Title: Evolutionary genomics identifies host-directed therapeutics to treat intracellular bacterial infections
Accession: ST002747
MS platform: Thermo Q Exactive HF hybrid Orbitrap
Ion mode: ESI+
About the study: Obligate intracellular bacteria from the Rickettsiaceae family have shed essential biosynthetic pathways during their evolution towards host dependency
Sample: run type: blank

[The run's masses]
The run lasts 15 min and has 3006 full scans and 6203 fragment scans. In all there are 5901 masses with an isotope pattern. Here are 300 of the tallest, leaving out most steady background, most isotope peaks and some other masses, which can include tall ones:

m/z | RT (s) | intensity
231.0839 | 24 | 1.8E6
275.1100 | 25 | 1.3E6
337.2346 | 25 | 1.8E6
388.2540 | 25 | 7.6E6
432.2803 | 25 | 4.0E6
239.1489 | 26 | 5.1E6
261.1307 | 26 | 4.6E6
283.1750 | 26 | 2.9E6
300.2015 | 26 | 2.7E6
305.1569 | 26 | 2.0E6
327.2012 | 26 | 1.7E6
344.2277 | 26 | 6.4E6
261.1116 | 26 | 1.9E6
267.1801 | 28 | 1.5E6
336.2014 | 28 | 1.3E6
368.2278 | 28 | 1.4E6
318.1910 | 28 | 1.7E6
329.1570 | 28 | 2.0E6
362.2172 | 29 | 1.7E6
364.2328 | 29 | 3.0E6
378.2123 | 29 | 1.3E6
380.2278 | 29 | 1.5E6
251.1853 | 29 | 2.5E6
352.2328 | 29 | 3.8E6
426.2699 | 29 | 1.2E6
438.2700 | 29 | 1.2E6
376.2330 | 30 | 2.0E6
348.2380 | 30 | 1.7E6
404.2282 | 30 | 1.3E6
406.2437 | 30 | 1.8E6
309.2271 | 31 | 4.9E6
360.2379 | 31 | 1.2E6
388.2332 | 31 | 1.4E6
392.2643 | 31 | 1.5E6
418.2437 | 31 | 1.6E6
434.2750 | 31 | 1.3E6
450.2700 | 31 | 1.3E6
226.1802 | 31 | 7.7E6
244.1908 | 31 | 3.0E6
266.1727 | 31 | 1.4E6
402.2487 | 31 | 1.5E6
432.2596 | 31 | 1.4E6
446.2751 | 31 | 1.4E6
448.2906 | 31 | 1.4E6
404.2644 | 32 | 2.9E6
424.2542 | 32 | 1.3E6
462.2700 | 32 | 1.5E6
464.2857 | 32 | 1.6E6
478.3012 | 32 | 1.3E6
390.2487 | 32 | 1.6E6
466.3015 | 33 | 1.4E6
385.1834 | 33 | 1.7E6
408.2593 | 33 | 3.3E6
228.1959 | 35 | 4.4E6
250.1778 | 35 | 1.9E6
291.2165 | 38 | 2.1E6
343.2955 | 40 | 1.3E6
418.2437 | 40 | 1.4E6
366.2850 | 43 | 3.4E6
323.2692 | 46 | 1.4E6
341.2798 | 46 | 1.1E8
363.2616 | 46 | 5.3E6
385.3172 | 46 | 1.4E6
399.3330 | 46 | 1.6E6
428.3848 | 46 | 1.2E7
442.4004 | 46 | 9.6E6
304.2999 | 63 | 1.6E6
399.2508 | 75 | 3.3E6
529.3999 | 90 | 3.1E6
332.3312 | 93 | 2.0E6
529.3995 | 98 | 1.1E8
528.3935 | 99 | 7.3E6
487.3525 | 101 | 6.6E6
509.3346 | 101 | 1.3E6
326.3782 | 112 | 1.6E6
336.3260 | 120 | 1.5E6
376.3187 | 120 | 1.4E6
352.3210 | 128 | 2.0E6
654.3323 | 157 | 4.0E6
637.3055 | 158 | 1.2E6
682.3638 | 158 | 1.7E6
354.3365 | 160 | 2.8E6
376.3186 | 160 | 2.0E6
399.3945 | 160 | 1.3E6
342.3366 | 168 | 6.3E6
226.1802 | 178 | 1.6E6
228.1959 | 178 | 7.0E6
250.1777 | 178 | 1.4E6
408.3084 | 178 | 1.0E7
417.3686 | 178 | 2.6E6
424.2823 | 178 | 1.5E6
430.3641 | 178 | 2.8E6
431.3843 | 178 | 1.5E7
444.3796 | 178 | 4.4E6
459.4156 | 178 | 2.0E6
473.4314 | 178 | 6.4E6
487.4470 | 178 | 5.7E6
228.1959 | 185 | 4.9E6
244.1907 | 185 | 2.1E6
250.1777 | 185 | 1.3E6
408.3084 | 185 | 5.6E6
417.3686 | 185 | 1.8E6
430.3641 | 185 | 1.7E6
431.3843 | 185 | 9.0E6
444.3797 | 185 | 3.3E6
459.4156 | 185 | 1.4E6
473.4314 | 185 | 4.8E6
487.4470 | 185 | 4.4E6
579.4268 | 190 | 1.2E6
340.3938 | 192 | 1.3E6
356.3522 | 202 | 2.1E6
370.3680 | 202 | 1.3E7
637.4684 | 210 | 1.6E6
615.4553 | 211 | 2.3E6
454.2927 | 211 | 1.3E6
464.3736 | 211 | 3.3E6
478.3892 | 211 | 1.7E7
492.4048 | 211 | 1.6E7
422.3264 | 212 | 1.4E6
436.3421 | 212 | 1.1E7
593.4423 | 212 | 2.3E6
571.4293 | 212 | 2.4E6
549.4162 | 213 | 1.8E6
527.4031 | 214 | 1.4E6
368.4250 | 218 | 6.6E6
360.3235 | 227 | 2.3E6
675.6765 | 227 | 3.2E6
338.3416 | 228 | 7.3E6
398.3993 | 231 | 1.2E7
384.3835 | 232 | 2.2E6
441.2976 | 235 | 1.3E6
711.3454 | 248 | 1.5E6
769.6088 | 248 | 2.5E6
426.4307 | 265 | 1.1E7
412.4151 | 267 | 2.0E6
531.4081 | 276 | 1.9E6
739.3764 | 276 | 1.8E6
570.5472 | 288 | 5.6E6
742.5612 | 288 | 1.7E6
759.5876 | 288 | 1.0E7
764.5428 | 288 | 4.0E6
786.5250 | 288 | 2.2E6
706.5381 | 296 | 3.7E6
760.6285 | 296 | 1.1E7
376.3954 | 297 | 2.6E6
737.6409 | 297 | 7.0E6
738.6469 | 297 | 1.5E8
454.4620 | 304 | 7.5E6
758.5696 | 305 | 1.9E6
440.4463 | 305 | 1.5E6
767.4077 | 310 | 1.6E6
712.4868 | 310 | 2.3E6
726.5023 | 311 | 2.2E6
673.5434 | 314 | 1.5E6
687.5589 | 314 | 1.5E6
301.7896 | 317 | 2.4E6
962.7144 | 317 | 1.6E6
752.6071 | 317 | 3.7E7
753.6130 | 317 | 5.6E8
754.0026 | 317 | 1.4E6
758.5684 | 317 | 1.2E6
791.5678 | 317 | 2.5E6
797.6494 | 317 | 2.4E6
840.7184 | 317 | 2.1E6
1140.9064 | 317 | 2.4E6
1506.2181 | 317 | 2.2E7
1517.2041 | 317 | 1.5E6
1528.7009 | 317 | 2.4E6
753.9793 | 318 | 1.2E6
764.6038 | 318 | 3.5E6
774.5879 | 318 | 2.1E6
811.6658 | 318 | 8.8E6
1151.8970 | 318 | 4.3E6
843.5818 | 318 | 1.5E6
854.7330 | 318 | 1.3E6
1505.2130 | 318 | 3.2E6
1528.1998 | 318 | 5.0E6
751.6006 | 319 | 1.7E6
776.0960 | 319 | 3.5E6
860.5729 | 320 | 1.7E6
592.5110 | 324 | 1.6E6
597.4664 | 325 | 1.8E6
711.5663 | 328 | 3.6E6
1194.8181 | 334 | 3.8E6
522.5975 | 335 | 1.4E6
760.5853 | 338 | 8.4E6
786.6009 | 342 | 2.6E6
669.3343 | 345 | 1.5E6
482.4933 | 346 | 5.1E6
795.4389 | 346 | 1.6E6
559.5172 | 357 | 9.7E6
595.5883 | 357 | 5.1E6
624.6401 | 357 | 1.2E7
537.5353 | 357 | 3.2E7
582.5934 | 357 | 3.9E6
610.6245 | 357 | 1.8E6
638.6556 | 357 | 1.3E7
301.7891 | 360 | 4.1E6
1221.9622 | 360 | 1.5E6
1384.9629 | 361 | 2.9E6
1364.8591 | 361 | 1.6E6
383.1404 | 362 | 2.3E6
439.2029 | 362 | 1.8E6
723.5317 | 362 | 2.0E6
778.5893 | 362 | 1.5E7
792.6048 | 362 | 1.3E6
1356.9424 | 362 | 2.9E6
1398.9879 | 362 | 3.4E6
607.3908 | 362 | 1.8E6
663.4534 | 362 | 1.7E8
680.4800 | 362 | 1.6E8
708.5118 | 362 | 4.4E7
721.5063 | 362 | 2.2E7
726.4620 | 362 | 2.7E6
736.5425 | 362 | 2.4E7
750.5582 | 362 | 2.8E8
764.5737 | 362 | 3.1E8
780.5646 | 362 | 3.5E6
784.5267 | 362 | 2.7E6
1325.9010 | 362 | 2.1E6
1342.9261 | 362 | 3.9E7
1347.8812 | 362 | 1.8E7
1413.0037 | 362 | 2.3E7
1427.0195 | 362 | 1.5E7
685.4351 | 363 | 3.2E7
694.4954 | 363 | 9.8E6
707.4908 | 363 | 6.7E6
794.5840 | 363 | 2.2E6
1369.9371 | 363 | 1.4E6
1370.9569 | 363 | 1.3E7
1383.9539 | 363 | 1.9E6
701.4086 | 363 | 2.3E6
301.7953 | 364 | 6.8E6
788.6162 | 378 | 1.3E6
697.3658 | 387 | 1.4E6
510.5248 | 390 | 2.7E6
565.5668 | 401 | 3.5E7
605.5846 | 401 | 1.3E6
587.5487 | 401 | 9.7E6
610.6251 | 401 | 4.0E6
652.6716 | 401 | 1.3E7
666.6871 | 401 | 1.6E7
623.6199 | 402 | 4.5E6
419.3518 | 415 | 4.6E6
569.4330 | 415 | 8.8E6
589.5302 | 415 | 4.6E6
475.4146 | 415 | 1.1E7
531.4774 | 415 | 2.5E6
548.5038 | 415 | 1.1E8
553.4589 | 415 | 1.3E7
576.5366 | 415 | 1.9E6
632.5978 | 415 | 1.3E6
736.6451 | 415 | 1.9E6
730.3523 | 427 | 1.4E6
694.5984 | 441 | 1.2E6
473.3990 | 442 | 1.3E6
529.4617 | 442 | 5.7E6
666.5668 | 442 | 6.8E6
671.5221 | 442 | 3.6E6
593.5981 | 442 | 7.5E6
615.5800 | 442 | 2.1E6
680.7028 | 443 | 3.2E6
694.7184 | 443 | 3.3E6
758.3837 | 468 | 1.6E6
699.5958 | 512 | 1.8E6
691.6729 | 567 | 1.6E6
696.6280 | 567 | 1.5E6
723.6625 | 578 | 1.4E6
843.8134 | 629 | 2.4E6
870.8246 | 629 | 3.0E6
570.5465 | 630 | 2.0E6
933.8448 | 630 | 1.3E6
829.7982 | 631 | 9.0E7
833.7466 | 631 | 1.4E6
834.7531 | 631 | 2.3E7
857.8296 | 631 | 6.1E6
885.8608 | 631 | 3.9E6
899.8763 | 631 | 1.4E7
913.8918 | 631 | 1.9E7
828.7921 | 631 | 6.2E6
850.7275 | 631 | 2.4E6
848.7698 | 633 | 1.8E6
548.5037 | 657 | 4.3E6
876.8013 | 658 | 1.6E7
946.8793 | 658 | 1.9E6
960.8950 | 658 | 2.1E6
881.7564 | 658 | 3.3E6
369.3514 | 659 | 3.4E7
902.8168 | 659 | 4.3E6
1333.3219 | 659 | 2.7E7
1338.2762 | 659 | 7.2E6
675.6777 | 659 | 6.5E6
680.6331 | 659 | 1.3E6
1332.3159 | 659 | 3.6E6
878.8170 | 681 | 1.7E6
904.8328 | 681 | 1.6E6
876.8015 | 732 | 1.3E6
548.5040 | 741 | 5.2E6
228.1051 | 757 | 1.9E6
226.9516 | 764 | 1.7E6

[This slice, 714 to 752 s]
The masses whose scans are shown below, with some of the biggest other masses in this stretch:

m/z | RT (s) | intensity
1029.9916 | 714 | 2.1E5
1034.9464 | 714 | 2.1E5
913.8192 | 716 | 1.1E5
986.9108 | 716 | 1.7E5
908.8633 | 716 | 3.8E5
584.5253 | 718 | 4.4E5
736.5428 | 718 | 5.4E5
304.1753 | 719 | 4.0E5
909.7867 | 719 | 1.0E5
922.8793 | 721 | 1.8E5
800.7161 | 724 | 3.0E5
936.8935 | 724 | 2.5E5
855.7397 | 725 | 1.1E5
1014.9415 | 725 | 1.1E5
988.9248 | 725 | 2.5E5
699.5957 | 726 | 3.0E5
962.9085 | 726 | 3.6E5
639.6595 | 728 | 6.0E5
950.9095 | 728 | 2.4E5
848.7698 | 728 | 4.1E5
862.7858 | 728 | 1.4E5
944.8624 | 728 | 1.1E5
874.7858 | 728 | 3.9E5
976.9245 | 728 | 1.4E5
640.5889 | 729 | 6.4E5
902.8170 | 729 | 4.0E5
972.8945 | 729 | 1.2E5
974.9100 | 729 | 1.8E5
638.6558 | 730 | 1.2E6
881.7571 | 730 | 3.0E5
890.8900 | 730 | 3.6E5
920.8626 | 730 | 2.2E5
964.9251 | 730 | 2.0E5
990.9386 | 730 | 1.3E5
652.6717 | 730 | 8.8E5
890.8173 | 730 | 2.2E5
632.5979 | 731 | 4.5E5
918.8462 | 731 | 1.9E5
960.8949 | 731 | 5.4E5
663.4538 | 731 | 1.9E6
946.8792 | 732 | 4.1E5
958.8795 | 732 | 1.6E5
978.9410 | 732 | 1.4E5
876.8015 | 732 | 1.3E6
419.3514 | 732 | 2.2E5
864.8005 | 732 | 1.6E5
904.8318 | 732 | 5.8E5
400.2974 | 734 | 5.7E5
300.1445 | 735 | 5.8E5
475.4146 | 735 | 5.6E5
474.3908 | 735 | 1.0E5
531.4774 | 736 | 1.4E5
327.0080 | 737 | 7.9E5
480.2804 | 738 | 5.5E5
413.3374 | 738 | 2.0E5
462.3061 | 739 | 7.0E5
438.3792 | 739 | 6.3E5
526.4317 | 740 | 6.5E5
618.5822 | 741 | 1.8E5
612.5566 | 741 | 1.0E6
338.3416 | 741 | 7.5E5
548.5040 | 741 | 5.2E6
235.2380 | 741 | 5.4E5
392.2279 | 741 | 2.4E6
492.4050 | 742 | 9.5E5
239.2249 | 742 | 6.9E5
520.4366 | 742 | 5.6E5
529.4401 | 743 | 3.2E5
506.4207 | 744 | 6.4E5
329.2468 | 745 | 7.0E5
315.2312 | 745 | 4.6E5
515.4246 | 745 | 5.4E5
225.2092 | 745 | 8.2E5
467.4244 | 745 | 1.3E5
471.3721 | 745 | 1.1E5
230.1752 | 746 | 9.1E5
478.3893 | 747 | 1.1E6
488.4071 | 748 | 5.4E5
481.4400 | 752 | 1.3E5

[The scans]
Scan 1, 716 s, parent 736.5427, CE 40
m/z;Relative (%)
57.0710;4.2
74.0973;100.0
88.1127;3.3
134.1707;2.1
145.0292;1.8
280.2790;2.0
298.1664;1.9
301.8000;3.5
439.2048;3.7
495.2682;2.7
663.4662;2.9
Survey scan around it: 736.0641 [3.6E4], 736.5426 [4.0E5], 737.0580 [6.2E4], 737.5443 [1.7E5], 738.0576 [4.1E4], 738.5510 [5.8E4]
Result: Candidate ion formulas, none certain: C46H75NO4P+, score 0.44. Low-mass fragments fit 74.0973 C4H12N+.

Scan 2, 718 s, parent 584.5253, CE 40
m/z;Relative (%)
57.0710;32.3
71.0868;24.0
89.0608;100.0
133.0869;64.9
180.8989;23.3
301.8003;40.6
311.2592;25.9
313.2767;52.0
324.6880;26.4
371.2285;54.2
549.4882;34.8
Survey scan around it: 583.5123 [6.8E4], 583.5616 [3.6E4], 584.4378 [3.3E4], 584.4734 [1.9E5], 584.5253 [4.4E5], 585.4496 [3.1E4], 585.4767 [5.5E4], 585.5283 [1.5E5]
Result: The fragments point to diacylglycerol: DG 16:0_16:1, C35H66O5, [M+NH4]+.
Assigned peaks: 57.0710 C4H9+; 71.0868 C5H11+; 311.2592 C19H35O3+

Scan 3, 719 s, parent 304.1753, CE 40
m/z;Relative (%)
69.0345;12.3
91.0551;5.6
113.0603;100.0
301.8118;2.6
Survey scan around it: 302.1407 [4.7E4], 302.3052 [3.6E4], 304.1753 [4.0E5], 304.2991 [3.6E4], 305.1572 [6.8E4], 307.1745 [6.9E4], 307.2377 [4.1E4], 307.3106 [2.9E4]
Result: Likely C=C(C)C(=O)OCCOCCOCCOC(=O)C(=C)C (C14H22O6, [M+NH4]+). Estimated probability 0.75. Class: Carboxylic acids and derivatives.
Ranked candidates for C14H22O6 [M+NH4]+: 0.75 C=C(C)C(=O)OCCOCCOCCOC(=O)C(=C)C; 0.25 other
Assigned peaks: 69.0345 C4H5O+ from *C(=O)C(=C)C; 91.0551 C7H7+; 113.0603 C6H9O2+ from *CCOC(=O)C(=C)C

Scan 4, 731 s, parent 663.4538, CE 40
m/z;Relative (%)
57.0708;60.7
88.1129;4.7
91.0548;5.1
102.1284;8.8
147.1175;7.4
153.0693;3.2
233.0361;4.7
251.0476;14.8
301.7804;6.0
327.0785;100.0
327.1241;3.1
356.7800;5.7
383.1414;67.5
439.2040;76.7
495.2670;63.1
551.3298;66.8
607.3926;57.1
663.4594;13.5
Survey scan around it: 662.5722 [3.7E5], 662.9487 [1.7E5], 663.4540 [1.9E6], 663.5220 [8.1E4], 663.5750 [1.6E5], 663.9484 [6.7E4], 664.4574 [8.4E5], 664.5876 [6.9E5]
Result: Low-mass fragments fit 147.1175 C11H15+, 102.1284 C6H16N+, 91.0548 C7H7+.

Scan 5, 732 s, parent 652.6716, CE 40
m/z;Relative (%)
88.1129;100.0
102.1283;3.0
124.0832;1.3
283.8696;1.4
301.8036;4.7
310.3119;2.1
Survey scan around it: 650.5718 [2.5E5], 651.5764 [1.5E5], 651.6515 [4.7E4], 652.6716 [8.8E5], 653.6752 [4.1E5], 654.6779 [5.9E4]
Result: Candidate ion formulas, none certain: C41H86N3O2+, score 0.57. Low-mass fragments fit 88.1129 C5H14N+.

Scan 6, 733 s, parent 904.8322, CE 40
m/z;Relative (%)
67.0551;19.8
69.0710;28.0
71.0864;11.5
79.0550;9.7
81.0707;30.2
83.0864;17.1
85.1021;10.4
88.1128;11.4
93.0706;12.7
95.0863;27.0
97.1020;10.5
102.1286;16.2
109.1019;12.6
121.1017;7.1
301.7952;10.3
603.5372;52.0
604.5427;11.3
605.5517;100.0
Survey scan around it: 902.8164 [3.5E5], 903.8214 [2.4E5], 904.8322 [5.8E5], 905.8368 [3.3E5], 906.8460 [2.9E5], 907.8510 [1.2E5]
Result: The ion is C57H110NO6+. Estimated probability 1.00. Class: Glycerolipids.
Assigned peaks: 67.0551 C5H7+; 69.0710 C5H9+; 71.0864 C5H11+; 79.0550 C6H7+; 81.0707 C6H9+; 83.0864 C6H11+; 85.1021 C6H13+; 93.0706 C7H9+; 95.0863 C7H11+; 97.1020 C7H13+; 109.1019 C8H13+; 121.1017 C9H13+; 603.5372 C39H71O4+

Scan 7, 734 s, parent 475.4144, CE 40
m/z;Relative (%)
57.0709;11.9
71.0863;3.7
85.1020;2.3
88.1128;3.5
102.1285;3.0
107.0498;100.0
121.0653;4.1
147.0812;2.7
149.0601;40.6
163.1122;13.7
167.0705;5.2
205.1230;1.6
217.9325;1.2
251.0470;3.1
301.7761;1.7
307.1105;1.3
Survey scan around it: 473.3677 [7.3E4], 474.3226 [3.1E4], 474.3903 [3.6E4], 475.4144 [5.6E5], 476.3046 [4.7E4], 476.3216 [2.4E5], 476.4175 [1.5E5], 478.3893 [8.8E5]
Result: [M+H]+ of C31H54O3; a weak lead is octadecyl 3-(3-tert-butyl-4-hydroxyphenyl)propanoate, CCCCCCCCCCCCCCCCCCOC(=O)CCc1ccc(O)c(C(C)(C)C)c1 or something close to it. Estimated probability 0.52. Class: Fatty Acyls.
Ranked candidates for C31H54O3 [M+H]+: 0.41 octadecyl 3-(3-tert-butyl-4-hydroxyphenyl)propanoate, CCCCCCCCCCCCCCCCCCOC(=O)CCc1ccc(O)c(C(C)(C)C)c1; 0.04 tetradecyl 3-(3,5-ditert-butyl-4-hydroxyphenyl)propanoate, CCCCCCCCCCCCCCOC(=O)CCc1cc(C(C)(C)C)c(O)c(C(C)(C)C)c1; 0.55 other
Assigned peaks: 57.0709 C4H9+; 107.0498 C7H7O+; 121.0653 C8H9O+; 149.0601 C9H9O2+; 163.1122 C11H15O+; 167.0705 C9H11O3+

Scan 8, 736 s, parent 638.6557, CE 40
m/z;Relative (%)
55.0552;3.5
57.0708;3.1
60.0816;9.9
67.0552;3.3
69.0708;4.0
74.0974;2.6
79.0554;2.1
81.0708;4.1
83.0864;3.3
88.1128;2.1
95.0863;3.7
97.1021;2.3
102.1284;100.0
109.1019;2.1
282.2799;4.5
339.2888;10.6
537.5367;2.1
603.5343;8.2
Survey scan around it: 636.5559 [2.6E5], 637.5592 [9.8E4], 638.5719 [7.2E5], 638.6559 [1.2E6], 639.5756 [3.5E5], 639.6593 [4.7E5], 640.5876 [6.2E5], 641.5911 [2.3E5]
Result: Candidate ion formulas, none certain: C40H84N3O2+, score 0.46. Low-mass fragments fit 102.1284 C6H16N+, 60.0816 C3H10N+.

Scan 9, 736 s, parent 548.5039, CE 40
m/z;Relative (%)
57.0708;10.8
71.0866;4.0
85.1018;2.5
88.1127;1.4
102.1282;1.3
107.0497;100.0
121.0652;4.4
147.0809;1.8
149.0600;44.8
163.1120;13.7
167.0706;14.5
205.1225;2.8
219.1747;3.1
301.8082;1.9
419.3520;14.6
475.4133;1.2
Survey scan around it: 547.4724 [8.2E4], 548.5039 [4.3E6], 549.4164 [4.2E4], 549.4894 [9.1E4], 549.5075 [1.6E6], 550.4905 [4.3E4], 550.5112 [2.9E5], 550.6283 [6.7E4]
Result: Likely Irganox 1076, CCCCCCCCCCCCCCCCCCOC(=O)CCc1cc(C(C)(C)C)c(O)c(C(C)(C)C)c1 or a close isomer (C35H62O3, [M+NH4]+). Estimated probability 0.82. Class: Fatty Acyls.
Assigned peaks: 57.0708 C4H9+; 71.0866 C5H11+; 107.0497 C7H7O+; 121.0652 C8H9O+; 149.0600 C9H9O2+; 163.1120 C11H15O+; 167.0706 C9H11O3+

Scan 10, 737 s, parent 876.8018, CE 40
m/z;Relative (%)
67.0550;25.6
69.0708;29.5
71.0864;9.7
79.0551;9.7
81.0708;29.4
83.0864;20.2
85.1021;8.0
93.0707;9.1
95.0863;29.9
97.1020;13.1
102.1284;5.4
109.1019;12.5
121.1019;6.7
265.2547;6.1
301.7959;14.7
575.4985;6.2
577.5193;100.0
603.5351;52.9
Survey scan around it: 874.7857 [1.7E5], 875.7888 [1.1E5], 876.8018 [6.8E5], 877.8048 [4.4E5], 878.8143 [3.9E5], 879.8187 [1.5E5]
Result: Lipid: TG 52:2 (C55H102O6, [M+NH4]+). Sum composition; the individual chains are not resolved.
Assigned peaks: 67.0550 C5H7+; 69.0708 C5H9+; 71.0864 C5H11+; 79.0551 C6H7+; 81.0708 C6H9+; 83.0864 C6H11+; 85.1021 C6H13+; 93.0707 C7H9+; 95.0863 C7H11+; 97.1020 C7H13+; 102.1284 C6H16N+; 109.1019 C8H13+; 121.1019 C9H13+; 265.2547 C18H33O+

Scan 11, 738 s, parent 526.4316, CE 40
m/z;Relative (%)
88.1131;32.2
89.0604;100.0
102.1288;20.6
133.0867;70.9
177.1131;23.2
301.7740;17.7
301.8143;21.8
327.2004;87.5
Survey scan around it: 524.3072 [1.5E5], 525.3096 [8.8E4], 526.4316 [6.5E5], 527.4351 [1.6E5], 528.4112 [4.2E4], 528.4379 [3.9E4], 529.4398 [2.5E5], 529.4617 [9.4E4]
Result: The ion is C27H60NO8+. Estimated probability 0.94. Class: Organooxygen compounds.

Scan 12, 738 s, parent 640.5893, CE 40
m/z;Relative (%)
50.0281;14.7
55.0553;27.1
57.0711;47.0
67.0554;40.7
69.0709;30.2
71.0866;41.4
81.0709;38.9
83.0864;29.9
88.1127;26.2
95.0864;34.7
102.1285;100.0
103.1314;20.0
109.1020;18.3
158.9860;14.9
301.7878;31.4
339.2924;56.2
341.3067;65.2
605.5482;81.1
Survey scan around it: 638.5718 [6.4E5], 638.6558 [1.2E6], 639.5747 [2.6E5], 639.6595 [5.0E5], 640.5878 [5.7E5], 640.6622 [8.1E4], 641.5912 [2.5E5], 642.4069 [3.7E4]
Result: The ion is C39H78NO5+. Estimated probability 0.97. Class: Glycerolipids.
Assigned peaks: 55.0553 C4H7+; 57.0711 C4H9+; 67.0554 C5H7+; 69.0709 C5H9+; 71.0866 C5H11+; 81.0709 C6H9+; 83.0864 C6H11+; 95.0864 C7H11+; 109.1020 C8H13+; 339.2924 C21H39O3+; 341.3067 C21H41O3+

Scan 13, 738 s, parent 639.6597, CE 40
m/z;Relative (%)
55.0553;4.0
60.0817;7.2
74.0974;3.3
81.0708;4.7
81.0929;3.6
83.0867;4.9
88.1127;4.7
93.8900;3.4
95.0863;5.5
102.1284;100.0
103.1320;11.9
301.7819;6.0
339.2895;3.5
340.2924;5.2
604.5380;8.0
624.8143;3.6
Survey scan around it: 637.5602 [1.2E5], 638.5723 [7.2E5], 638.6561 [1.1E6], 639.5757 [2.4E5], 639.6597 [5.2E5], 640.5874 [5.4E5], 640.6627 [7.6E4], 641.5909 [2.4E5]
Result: Low-mass fragments fit 102.1284 C6H16N+, 95.0863 C7H11+.

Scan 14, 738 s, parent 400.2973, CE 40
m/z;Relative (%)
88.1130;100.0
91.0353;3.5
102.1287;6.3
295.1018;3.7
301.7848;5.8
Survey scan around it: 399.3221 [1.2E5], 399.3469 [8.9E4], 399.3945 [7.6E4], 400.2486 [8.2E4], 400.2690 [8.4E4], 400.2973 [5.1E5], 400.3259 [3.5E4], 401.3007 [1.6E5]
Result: Candidate ion formulas, none certain: C22H43NO3P+, score 0.17. Low-mass fragments fit 102.1287 C6H16N+, 88.1130 C5H14N+.

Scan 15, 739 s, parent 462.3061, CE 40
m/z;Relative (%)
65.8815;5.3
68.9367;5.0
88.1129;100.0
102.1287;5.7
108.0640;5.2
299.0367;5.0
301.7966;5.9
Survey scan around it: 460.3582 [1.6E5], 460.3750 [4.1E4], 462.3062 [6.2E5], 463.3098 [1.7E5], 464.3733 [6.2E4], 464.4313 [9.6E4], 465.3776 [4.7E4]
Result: Candidate ion formulas, none certain: C23H44NO8+, score 0.59. Low-mass fragments fit 102.1287 C6H16N+, 88.1129 C5H14N+.

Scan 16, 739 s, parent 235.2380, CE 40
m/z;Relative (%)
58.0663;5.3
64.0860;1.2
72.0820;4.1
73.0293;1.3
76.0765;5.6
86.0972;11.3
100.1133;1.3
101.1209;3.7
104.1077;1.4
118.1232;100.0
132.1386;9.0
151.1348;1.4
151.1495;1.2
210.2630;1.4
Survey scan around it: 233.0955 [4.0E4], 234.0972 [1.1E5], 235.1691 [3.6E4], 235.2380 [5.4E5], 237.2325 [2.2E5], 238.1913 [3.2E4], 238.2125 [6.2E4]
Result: Best ion formula, uncertain: C12H31N2O2+. This scan alone may not settle the call. Estimated probability 0.80.
Assigned peaks: 58.0663 C3H8N+; 72.0820 C4H10N+; 76.0765 C3H10NO+; 86.0972 C5H12N+; 118.1232 C6H16NO+; 132.1386 C7H18NO+

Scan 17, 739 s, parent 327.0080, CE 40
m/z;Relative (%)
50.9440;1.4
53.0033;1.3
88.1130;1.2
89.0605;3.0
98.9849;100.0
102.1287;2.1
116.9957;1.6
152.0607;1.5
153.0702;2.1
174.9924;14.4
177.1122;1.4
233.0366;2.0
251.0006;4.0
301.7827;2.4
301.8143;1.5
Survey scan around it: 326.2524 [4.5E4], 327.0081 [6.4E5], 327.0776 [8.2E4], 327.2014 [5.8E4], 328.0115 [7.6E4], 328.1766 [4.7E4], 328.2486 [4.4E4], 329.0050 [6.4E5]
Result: Best ion formula, uncertain: C9H19Cl3O4P+.

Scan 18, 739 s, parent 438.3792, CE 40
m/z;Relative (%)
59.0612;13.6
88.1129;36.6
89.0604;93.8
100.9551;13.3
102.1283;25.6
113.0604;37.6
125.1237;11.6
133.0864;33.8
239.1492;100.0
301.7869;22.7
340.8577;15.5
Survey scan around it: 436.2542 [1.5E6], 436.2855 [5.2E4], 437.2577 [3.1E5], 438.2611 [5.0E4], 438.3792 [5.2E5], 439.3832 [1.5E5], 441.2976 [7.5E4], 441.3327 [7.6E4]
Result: The ion is C23H52NO6+. Estimated probability 0.96. Class: Organooxygen compounds.
Assigned peaks: 113.0604 C6H9O2+

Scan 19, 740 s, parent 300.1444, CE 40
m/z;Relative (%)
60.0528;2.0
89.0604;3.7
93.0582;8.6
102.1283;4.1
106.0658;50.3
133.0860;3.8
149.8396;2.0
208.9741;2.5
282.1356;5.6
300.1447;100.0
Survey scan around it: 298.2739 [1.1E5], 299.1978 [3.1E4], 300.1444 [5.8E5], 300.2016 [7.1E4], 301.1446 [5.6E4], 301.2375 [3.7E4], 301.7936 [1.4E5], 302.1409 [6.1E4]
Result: C14H22NO6+ fits the precursor's mass; [M+H]+ of C14H21NO6. Structure not assigned.
Assigned peaks: 89.0604 C4H9O2+; 93.0582 C6H7N+•; 102.1283 C6H16N+; 106.0658 C7H8N+; 133.0860 C6H13O3+; 282.1356 C14H20NO5+; 300.1447 C14H22NO6+ precursor

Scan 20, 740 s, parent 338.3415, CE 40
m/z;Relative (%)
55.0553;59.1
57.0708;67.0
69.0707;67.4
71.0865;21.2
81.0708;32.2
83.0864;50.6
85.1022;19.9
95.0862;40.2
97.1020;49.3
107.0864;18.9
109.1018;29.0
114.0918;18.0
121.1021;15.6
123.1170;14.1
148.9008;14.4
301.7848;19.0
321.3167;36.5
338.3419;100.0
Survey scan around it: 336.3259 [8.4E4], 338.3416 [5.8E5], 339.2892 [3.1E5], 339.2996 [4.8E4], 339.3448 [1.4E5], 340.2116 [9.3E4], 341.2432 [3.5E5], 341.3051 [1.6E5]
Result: Likely the lipid FA 22:1 amide (C22H43NO, [M+H]+). Estimated probability 0.80.
Assigned peaks: 55.0553 C4H7+; 57.0708 C4H9+; 69.0707 C5H9+; 71.0865 C5H11+; 81.0708 C6H9+; 83.0864 C6H11+; 85.1022 C6H13+; 95.0862 C7H11+; 97.1020 C7H13+; 107.0864 C8H11+; 109.1018 C8H13+; 114.0918 C6H12NO+; 121.1021 C9H13+; 123.1170 C9H15+; 321.3167 C22H41O+; 338.3419 C22H44NO+ precursor

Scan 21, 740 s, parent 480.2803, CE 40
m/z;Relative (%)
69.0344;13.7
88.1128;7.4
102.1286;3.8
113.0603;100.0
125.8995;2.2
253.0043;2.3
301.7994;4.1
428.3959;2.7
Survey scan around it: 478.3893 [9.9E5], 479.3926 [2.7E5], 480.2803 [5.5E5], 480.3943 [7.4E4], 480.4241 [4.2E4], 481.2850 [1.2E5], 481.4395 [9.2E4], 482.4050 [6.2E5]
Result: Best ion formula, uncertain: C22H42NO10+. Estimated probability 0.85. Class: Carboxylic acids and derivatives.
Assigned peaks: 69.0344 C4H5O+; 113.0603 C6H9O2+

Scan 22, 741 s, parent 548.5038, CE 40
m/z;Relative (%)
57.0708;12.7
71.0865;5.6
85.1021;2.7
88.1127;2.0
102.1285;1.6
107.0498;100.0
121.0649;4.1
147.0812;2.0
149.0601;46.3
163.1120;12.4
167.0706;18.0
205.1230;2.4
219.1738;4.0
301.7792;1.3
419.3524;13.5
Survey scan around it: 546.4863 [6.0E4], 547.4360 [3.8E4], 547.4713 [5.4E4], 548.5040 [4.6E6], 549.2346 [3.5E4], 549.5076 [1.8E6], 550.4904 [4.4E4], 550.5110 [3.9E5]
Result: Likely Irganox 1076, CCCCCCCCCCCCCCCCCCOC(=O)CCc1cc(C(C)(C)C)c(O)c(C(C)(C)C)c1 or a close isomer (C35H62O3, [M+NH4]+). Estimated probability 0.82. Class: Fatty Acyls.
Assigned peaks: 57.0708 C4H9+; 71.0865 C5H11+; 107.0498 C7H7O+; 121.0649 C8H9O+; 149.0601 C9H9O2+; 163.1120 C11H15O+; 167.0706 C9H11O3+

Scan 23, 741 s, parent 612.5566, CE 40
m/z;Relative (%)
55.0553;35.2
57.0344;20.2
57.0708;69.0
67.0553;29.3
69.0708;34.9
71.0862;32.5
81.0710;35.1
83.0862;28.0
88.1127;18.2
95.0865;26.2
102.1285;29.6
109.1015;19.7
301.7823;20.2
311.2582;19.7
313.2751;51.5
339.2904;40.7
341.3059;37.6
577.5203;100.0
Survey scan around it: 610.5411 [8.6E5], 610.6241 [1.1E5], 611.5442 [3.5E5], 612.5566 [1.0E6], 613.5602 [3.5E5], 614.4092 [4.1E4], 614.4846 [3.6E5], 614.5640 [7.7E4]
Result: The ion is C37H74NO5+. Estimated probability 1.00. Class: Glycerolipids.
Assigned peaks: 55.0553 C4H7+; 57.0344 C3H5O+; 57.0708 C4H9+; 67.0553 C5H7+; 69.0708 C5H9+; 71.0862 C5H11+; 81.0710 C6H9+; 83.0862 C6H11+; 95.0865 C7H11+; 109.1015 C8H13+; 313.2751 C19H37O3+

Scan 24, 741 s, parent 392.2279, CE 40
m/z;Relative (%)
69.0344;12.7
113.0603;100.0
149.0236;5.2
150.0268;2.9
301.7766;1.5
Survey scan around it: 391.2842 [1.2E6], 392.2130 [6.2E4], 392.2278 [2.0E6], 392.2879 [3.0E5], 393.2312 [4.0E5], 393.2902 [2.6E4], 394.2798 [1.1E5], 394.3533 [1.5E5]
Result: Likely formula C18H30O8 ([M+NH4]+, ion C18H34NO8+). Estimated probability 0.98.
Ranked candidates for C18H30O8 [M+NH4]+: 0.53 C=C(C)C(=O)OCCOCCOCCOCCOCCOC(=O)C(=C)C; 0.47 other
Assigned peaks: 69.0344 C4H5O+; 113.0603 C6H9O2+; 149.0236 C8H5O3+

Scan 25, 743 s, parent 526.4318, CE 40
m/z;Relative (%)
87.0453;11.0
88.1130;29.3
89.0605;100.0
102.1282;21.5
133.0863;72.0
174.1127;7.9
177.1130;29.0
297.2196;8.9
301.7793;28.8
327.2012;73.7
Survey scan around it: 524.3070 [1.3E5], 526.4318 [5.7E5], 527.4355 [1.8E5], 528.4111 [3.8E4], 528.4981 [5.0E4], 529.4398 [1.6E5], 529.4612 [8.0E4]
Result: The ion is C27H60NO8+. Estimated probability 0.94. Class: Organooxygen compounds.
Assigned peaks: 87.0453 C4H7O2+; 174.1127 C8H16NO3+

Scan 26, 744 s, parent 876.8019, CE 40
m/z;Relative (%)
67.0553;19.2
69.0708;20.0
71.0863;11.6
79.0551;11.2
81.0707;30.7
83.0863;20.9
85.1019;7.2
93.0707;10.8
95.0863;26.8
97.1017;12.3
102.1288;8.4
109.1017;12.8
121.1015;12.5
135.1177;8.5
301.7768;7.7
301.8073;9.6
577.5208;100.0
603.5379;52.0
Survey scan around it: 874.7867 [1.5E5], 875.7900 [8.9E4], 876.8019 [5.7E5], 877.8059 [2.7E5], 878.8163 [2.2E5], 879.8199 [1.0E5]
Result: [M+NH4]+ of TG 52:2, C55H102O6 (rule-based lipid annotation). Only the total of carbons and double bonds is known.
Assigned peaks: 67.0553 C5H7+; 69.0708 C5H9+; 71.0863 C5H11+; 79.0551 C6H7+; 81.0707 C6H9+; 83.0863 C6H11+; 85.1019 C6H13+; 93.0707 C7H9+; 95.0863 C7H11+; 97.1017 C7H13+; 102.1288 C6H16N+; 109.1017 C8H13+; 121.1015 C9H13+; 135.1177 C10H15+; 603.5379 C39H71O4+

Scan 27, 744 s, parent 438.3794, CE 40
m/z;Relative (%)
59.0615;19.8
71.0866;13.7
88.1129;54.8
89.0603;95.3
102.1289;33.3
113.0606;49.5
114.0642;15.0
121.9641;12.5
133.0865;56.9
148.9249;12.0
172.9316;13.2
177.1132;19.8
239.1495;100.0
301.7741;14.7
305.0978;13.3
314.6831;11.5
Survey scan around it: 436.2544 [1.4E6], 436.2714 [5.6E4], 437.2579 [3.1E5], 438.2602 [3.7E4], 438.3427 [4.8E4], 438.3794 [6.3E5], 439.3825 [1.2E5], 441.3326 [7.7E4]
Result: Best ion formula, uncertain: C23H52NO6+. Estimated probability 0.66.
Assigned peaks: 71.0866 C5H11+; 113.0606 C6H9O2+; 239.1495 C10H23O6+

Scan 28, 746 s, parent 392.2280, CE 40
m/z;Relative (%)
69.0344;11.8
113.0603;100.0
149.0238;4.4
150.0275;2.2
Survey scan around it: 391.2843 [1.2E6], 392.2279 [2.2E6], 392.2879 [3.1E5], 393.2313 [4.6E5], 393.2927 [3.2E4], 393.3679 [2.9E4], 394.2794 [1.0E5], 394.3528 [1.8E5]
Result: Likely formula C18H30O8 ([M+NH4]+, ion C18H34NO8+). Estimated probability 0.98.
Ranked candidates for C18H30O8 [M+NH4]+: 0.53 C=C(C)C(=O)OCCOCCOCCOCCOCCOC(=O)C(=C)C; 0.47 other
Assigned peaks: 69.0344 C4H5O+; 113.0603 C6H9O2+; 149.0238 C8H5O3+

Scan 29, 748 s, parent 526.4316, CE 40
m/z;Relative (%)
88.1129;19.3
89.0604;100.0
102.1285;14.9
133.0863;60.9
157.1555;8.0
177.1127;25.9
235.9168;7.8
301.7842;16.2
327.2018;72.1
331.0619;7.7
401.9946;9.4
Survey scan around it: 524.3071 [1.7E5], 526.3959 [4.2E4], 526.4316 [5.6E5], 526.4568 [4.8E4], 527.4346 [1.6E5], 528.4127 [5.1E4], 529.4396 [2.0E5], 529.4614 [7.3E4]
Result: Likely formula C27H56O8 ([M+NH4]+, ion C27H60NO8+). Estimated probability 0.95. Class: Organooxygen compounds.
Ranked candidates for C27H56O8 [M+NH4]+: 0.19 CCCCCCCCCCCCCOCCOCCOCCOCCOCCOCCOCCO; 0.10 CCCCCCCCCCCC(C)OCCOCCOCCOCCOCCOCCOCCO (in silico); 0.71 other

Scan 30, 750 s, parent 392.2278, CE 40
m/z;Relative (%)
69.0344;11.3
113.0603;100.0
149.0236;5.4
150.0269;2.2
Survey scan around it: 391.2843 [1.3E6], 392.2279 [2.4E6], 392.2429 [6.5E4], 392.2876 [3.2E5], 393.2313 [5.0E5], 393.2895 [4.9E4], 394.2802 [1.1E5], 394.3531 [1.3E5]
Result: Likely formula C18H30O8 ([M+NH4]+, ion C18H34NO8+). Estimated probability 0.98.
Ranked candidates for C18H30O8 [M+NH4]+: 0.53 C=C(C)C(=O)OCCOCCOCCOCCOCCOC(=O)C(=C)C; 0.47 other
Assigned peaks: 69.0344 C4H5O+; 113.0603 C6H9O2+; 149.0236 C8H5O3+

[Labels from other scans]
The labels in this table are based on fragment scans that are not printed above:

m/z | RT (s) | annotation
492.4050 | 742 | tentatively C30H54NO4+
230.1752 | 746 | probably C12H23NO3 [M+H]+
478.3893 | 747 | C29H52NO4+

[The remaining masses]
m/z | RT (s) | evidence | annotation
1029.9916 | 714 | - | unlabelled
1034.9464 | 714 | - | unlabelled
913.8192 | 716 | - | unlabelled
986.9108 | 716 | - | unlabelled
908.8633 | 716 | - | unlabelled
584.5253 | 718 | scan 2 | DG 16:0_16:1, C35H66O5 [M+NH4]+
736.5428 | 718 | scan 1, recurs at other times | unlabelled (perhaps background, or a peak's tail)
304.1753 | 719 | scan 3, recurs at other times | likely C=C(C)C(=O)OCCOCCOCCOC(=O)C(=C)C, C14H22O6 [M+NH4]+, usually a lab contaminant (perhaps background, or a peak's tail)
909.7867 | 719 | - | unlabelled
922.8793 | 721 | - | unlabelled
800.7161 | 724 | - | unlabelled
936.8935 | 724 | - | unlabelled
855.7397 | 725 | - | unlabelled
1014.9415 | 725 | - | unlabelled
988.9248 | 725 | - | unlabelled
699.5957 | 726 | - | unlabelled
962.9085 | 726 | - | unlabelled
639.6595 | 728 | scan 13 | unlabelled
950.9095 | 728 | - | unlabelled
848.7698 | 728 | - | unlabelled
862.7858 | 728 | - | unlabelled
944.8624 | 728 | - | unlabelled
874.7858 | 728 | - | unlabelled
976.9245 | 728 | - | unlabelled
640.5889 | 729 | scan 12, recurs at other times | C39H78NO5+ (perhaps background, or a peak's tail)
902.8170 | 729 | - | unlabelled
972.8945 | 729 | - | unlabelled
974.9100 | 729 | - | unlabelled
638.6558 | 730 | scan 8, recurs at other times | unlabelled (perhaps background, or a peak's tail)
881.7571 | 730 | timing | probably [M+Na]+ of the molecule that gives 876.8015 (TG 52:2)
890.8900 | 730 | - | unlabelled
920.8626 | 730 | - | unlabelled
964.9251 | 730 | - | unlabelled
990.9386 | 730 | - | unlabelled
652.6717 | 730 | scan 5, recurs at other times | unlabelled (perhaps background, or a peak's tail)
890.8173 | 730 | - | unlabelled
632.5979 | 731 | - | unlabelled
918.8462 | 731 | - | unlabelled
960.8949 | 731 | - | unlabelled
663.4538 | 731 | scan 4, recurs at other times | unlabelled (perhaps background, or a peak's tail)
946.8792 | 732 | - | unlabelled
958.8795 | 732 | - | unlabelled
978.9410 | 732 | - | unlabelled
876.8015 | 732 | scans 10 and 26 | TG 52:2, C55H102O6 [M+NH4]+
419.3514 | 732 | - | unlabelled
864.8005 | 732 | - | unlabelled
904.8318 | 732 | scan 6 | C57H110NO6+
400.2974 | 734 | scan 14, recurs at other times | unlabelled (perhaps background, or a peak's tail)
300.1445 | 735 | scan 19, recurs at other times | probably C14H21NO6 [M+H]+ (perhaps background, or a peak's tail)
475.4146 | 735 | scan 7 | tentatively octadecyl 3-(3-tert-butyl-4-hydroxyphenyl)propanoate or an isomer, C31H54O3 [M+H]+, usually a lab contaminant
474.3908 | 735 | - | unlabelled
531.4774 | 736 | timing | probably [M+H]+ of the molecule that gives 548.5040 (likely Irganox 1076 or an isomer), usually a lab contaminant
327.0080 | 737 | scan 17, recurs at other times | tentatively C9H19Cl3O4P+ (perhaps background, or a peak's tail)
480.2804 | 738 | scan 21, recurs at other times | tentatively C22H42NO10+ (perhaps background, or a peak's tail)
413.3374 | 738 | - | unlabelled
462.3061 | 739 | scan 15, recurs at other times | unlabelled (perhaps background, or a peak's tail)
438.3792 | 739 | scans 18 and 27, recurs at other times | C23H52NO6+ (perhaps background, or a peak's tail)
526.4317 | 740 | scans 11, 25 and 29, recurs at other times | probably C27H56O8 [M+NH4]+ (perhaps background, or a peak's tail)
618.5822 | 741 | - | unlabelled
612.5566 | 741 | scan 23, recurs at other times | C37H74NO5+ (perhaps background, or a peak's tail)
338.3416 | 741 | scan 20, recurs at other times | likely FA 22:1 amide, C22H43NO [M+H]+, usually a lab contaminant (perhaps background, or a peak's tail)
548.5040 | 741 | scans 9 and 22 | likely Irganox 1076 or an isomer, C35H62O3 [M+NH4]+, usually a lab contaminant
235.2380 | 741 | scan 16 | tentatively C12H31N2O2+
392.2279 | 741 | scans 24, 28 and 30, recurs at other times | probably C18H30O8 [M+NH4]+ (perhaps background, or a peak's tail)
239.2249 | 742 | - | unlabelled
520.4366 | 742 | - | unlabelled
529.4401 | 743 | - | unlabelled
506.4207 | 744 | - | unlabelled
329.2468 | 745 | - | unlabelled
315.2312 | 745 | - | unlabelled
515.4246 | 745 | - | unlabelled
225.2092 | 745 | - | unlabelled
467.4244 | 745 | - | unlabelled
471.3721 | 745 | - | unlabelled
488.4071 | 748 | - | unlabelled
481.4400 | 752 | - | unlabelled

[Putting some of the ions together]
- At 732 s, 2 masses probably come from one molecule, TG 52:2 (C55H102O6): 876.8015 [M+NH4]+ and 881.7571 [M+Na]+.
- At 741 s, 2 masses probably come from one molecule, likely Irganox 1076 or an isomer (C35H62O3), usually a lab contaminant: 548.5040 [M+NH4]+ and 531.4774 [M+H]+.